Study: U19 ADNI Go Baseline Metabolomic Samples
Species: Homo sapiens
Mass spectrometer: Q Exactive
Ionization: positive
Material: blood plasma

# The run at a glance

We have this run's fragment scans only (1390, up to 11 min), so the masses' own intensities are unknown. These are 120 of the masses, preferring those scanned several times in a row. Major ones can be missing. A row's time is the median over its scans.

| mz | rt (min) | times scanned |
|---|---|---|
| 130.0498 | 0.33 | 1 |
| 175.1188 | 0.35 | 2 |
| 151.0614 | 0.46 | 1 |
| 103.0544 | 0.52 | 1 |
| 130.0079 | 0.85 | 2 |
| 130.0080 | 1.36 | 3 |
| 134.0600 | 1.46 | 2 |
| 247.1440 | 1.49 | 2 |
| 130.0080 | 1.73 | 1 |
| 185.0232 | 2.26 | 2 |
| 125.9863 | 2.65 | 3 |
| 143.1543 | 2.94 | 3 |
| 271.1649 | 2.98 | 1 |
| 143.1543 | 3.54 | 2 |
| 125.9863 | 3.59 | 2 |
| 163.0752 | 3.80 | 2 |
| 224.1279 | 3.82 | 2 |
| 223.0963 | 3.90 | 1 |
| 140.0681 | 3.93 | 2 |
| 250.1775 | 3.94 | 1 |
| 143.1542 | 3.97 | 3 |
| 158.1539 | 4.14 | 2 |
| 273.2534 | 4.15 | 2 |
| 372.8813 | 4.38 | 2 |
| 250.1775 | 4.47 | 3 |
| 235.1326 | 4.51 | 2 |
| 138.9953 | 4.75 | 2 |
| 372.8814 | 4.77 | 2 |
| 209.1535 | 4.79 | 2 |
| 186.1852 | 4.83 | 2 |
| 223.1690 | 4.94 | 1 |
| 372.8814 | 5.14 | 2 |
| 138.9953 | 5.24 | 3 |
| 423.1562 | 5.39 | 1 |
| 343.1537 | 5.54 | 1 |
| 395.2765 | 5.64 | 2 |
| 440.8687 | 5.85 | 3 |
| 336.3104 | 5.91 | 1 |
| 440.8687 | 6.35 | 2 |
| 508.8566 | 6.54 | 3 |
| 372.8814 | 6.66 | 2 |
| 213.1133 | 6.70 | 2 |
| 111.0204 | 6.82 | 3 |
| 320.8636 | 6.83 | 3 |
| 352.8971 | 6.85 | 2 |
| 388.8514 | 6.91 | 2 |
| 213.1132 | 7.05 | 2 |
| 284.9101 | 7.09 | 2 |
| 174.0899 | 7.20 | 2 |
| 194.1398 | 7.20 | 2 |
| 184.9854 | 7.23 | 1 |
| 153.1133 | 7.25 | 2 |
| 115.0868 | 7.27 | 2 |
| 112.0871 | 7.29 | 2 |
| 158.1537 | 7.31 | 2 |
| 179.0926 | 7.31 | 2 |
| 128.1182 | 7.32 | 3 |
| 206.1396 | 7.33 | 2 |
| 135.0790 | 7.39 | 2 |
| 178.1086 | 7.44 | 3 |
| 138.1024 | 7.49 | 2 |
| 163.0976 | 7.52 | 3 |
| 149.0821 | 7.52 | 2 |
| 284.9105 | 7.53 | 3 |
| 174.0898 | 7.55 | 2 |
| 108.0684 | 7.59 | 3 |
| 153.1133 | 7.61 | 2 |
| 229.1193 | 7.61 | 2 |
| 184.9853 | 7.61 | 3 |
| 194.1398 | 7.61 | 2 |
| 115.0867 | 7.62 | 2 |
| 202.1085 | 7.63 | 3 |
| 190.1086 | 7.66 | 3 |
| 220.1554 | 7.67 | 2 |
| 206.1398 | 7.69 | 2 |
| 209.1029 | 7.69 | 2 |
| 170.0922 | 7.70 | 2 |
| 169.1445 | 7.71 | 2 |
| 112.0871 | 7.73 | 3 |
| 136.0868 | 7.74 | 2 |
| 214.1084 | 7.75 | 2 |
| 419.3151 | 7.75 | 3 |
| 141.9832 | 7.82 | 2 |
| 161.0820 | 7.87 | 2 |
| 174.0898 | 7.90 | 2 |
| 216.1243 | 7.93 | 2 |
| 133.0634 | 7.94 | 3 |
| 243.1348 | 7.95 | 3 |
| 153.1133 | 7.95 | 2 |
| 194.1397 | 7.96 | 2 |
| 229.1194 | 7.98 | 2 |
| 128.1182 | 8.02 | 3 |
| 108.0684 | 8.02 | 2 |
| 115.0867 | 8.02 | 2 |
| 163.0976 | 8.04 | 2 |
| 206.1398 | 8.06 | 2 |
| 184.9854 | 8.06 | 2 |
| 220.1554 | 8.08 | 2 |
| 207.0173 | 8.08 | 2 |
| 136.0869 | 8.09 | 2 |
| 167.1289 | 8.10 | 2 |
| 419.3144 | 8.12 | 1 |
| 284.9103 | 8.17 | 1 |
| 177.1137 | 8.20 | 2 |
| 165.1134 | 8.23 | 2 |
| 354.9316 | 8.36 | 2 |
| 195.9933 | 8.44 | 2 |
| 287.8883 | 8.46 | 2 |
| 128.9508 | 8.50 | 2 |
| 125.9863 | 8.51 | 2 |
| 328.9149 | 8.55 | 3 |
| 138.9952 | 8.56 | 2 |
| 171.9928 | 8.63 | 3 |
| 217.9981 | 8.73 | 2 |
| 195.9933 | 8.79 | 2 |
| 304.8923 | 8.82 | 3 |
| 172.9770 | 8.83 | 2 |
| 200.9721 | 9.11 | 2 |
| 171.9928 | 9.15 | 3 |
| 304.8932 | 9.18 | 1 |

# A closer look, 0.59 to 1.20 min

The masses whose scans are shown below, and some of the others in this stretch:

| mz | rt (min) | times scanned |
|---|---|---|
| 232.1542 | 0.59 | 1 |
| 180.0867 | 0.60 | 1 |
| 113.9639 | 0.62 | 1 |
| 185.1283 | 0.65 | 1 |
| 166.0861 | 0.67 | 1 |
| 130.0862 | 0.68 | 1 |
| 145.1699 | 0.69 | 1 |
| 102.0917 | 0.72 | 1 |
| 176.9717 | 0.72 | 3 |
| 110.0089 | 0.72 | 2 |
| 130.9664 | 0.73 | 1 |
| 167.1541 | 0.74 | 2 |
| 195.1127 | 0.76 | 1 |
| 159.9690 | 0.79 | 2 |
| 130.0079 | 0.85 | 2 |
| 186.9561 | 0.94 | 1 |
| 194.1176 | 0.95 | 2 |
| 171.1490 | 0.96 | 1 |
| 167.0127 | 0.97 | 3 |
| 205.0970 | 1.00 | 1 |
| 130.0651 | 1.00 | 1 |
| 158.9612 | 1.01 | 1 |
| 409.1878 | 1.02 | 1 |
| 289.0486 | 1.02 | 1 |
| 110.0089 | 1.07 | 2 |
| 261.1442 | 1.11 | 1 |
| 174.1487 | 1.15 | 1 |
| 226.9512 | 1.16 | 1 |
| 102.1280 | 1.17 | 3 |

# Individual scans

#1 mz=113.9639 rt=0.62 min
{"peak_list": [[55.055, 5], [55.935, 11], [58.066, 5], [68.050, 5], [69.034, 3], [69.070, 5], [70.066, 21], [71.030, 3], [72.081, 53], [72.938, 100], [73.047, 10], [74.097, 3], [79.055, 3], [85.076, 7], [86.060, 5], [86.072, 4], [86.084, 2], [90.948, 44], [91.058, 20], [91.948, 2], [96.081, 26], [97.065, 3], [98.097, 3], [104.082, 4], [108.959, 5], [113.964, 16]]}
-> Reads as iron adduct ion (FeC2H4NO+). A better scan would help confirm this.

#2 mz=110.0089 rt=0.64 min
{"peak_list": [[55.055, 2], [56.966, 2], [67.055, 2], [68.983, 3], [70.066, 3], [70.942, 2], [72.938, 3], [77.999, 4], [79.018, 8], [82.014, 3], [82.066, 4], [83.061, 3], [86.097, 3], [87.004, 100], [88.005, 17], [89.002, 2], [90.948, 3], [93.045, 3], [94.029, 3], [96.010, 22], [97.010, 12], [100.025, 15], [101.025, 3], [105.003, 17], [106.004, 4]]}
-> Reads as magnesium adduct ion (MgC3H4NO2+).

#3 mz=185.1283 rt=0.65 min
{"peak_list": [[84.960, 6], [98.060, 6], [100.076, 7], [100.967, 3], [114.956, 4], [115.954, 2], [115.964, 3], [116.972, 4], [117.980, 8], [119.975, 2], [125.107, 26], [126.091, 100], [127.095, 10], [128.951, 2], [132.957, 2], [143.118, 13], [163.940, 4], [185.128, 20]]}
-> Tentatively N-[3-(2-oxopyrrolidin-1-yl)propyl]acetamide, CC(=O)NCCCN1CCCC1=O (C9H16N2O2, [M+H]+).
Structure candidates for C9H16N2O2 [M+H]+, most likely first:
  N-[3-(2-oxopyrrolidin-1-yl)propyl]acetamide, CC(=O)NCCCN1CCCC1=O (51%)
  something else (49%)
Fragment ions:
  m/z 98.060 C5H8NO+
  m/z 100.076 C5H10NO+
  m/z 125.107 C7H13N2+
  m/z 126.091 C7H12NO+
  m/z 143.118 C7H15N2O+
  m/z 185.128 C9H17N2O2+ precursor

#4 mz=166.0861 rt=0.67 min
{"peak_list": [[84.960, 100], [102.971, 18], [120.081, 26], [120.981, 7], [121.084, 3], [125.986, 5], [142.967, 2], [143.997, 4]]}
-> Composition C9H12NO2+; not identified further. Much of the strong signal is not assigned to this ion.

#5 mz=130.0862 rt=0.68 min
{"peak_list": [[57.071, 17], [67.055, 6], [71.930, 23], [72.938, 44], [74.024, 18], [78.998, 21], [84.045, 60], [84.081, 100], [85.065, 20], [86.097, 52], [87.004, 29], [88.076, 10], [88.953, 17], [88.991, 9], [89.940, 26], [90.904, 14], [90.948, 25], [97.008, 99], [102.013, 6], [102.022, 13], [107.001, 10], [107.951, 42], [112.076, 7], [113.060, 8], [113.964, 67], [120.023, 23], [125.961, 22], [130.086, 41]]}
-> Ion C6H12NO2+, likely [M+H]+ of C6H11NO2; structure open. Much of the strong signal is not assigned to this ion.

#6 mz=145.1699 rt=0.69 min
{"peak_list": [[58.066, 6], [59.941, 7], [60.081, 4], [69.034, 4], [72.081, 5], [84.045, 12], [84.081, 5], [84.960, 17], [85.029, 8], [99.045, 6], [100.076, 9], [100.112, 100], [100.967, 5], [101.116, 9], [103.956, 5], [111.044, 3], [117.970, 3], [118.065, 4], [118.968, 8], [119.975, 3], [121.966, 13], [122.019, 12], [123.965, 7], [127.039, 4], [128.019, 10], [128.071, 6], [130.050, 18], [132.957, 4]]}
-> Ion C8H21N2+, likely [M+H]+ of C8H20N2; structure open. Likely class: Organonitrogen compounds.
Fragment ions:
  m/z 58.066 C3H8N+
  m/z 60.081 C3H10N+
  m/z 72.081 C4H10N+
  m/z 100.112 C6H14N+

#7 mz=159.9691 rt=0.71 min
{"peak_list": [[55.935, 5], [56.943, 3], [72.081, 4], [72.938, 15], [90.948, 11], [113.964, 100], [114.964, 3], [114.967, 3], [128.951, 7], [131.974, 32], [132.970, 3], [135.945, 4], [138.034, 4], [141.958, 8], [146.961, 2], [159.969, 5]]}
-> Reads as inorganic or metal-containing ion.

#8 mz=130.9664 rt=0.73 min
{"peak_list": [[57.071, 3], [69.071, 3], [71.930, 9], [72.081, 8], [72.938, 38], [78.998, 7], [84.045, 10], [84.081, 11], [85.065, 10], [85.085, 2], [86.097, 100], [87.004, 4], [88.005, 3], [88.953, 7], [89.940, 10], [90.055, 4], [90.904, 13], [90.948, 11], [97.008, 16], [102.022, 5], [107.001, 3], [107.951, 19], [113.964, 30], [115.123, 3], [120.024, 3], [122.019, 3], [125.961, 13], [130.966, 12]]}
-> Reads as iron adduct ion (FeC2H5NO2+).

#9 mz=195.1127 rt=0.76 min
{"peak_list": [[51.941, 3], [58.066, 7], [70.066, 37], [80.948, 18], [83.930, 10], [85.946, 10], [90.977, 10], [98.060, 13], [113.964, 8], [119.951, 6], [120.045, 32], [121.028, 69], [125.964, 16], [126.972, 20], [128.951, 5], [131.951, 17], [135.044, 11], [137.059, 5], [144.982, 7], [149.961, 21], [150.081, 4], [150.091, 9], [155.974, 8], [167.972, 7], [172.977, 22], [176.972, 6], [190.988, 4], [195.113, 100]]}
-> Tentative composition C10H15N2O2+.
Structure candidates for C10H14N2O2 [M+H]+, most likely first:
  O=C1C2CCCN2C(=O)C2CCCN12 (40%)
  something else (60%)
Fragment ions:
  m/z 58.066 C3H8N+
  m/z 70.066 C4H8N+
  m/z 98.060 C5H8NO+
  m/z 120.045 C7H6NO+
  m/z 121.028 C7H5O2+
  m/z 135.044 C8H7O2+
  m/z 137.059 C8H9O2+
  m/z 150.091 C9H12NO+
  m/z 195.113 C10H15N2O2+ precursor

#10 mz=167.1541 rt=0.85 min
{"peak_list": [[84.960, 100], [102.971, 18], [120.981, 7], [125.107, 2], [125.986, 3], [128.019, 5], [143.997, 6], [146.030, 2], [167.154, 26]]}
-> Tentative composition C10H19N2+. The call may need more than this one scan. Much of the strong signal is not assigned to this ion.

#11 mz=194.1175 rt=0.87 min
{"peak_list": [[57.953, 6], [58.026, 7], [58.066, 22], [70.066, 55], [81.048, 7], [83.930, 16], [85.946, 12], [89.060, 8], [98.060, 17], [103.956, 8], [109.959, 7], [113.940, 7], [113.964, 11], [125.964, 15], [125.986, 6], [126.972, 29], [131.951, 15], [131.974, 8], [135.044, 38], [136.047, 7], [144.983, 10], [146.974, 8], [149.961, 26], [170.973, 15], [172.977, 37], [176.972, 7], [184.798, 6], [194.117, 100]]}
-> Composition C11H16NO2+; not identified further. A better scan would help confirm this.

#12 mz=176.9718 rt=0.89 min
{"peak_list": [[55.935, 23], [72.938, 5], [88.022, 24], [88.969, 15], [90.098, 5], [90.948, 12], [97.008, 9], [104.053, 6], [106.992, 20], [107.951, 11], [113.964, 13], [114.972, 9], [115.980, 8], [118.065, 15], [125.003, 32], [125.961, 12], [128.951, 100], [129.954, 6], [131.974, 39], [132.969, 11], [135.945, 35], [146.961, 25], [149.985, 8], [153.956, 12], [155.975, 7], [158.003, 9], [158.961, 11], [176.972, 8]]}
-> Reads as inorganic or metal-containing ion.

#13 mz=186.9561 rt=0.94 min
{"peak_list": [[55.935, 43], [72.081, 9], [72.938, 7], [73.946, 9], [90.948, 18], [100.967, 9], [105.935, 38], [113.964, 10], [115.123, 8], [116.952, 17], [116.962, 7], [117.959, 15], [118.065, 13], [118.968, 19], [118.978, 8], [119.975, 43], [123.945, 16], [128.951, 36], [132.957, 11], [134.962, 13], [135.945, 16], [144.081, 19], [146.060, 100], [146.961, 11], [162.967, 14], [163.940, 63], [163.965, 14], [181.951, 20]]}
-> Reads as inorganic or metal-containing ion.

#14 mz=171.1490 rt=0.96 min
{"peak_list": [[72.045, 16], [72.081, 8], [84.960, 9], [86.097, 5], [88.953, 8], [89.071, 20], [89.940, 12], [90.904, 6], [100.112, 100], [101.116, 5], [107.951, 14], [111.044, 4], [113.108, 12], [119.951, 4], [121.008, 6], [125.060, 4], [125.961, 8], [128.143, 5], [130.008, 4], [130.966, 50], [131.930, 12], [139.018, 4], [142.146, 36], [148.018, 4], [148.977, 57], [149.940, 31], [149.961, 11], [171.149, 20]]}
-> Ion C9H19N2O+, likely [M+H]+ of C9H18N2O; structure open.

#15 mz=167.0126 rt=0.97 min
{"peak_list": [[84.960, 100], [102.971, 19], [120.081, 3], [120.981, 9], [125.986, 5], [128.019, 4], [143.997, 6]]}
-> Reads as inorganic or metal-containing ion.

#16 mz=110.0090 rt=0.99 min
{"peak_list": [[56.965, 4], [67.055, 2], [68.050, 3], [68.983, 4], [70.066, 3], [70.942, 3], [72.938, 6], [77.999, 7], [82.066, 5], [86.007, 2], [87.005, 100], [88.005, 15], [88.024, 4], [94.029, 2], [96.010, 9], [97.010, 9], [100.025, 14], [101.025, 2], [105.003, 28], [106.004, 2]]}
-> Reads as magnesium adduct ion (MgC3H4NO2+).

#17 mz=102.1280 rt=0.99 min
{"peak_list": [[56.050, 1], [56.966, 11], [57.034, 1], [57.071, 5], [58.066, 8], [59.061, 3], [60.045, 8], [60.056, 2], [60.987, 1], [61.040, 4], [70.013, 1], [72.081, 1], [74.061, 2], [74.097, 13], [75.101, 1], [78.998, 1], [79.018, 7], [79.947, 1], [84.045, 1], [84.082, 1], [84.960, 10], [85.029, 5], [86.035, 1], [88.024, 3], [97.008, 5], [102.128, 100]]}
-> Tentatively Triethylamine, CCN(CC)CC (C6H15N, [M+H]+).

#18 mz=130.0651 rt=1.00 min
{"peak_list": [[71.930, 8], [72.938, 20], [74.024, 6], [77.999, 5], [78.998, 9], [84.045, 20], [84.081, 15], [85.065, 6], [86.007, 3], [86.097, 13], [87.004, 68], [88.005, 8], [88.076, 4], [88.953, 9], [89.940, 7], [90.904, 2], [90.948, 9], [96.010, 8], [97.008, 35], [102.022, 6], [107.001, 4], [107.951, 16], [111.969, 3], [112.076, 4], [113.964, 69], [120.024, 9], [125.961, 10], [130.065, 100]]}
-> Tentative composition C9H8N+. May be an in-source fragment. Much of the strong signal is not assigned to this ion.

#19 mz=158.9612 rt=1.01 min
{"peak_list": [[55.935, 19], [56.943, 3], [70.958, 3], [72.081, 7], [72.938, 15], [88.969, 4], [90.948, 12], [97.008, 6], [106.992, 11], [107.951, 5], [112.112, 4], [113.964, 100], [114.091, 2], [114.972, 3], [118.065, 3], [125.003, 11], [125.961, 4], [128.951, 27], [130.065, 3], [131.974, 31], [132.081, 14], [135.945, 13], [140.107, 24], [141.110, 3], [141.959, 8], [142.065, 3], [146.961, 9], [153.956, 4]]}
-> Reads as inorganic or metal-containing ion.

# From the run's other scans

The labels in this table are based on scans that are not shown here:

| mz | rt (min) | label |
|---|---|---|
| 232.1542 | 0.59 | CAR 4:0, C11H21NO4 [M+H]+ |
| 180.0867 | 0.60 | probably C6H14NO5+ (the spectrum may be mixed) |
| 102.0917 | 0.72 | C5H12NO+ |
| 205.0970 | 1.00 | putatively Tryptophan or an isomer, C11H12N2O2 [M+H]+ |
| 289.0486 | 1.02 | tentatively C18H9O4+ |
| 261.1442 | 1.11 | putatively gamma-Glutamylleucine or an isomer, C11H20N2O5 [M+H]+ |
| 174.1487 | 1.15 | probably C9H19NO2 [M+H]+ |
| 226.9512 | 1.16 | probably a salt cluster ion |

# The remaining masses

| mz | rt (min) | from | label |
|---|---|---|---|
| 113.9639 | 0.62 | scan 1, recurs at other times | probably an iron adduct ion (perhaps background, or a peak's tail) |
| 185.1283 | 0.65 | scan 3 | tentatively N-[3-(2-oxopyrrolidin-1-yl)propyl]acetamide, C9H16N2O2 [M+H]+ |
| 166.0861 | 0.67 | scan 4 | probably C9H12NO2+ (the spectrum may be mixed) |
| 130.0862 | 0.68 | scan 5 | probably C6H11NO2 [M+H]+ (the spectrum may be mixed) |
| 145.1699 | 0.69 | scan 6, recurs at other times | probably C8H20N2 [M+H]+ (perhaps background, or a peak's tail) |
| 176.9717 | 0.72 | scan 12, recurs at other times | probably an inorganic or metal-containing ion (perhaps background, or a peak's tail) |
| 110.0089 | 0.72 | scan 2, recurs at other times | probably a magnesium adduct ion (perhaps background, or a peak's tail) |
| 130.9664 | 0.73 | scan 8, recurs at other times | probably an iron adduct ion (perhaps background, or a peak's tail) |
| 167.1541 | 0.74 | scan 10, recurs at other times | tentatively C10H19N2+ (the spectrum may be mixed) (perhaps background, or a peak's tail) |
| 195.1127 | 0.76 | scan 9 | tentatively C10H15N2O2+ |
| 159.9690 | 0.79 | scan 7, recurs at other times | probably an inorganic or metal-containing ion (perhaps background, or a peak's tail) |
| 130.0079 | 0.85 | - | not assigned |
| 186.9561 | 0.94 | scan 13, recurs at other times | probably an inorganic or metal-containing ion (perhaps background, or a peak's tail) |
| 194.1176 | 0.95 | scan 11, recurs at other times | probably C11H16NO2+ (perhaps background, or a peak's tail) |
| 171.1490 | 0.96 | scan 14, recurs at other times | probably C9H18N2O [M+H]+ (perhaps background, or a peak's tail) |
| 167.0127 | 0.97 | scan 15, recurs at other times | probably an inorganic or metal-containing ion (perhaps background, or a peak's tail) |
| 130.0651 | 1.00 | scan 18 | tentatively C9H8N+ (the spectrum may be mixed) |
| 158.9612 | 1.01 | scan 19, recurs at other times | probably an inorganic or metal-containing ion (perhaps background, or a peak's tail) |
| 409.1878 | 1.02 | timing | probably [2M+H]+ of the molecule that gives 205.0970 (putatively Tryptophan or an isomer) |
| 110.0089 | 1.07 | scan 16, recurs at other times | probably a magnesium adduct ion (perhaps background, or a peak's tail) |
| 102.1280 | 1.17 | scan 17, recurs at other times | tentatively Triethylamine, C6H15N [M+H]+, usually a lab contaminant (perhaps background, or a peak's tail) |

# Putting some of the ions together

- At 1.00 min, 2 masses probably come from one molecule, putatively Tryptophan or an isomer (C11H12N2O2): 205.0970 [M+H]+ and 409.1878 [2M+H]+.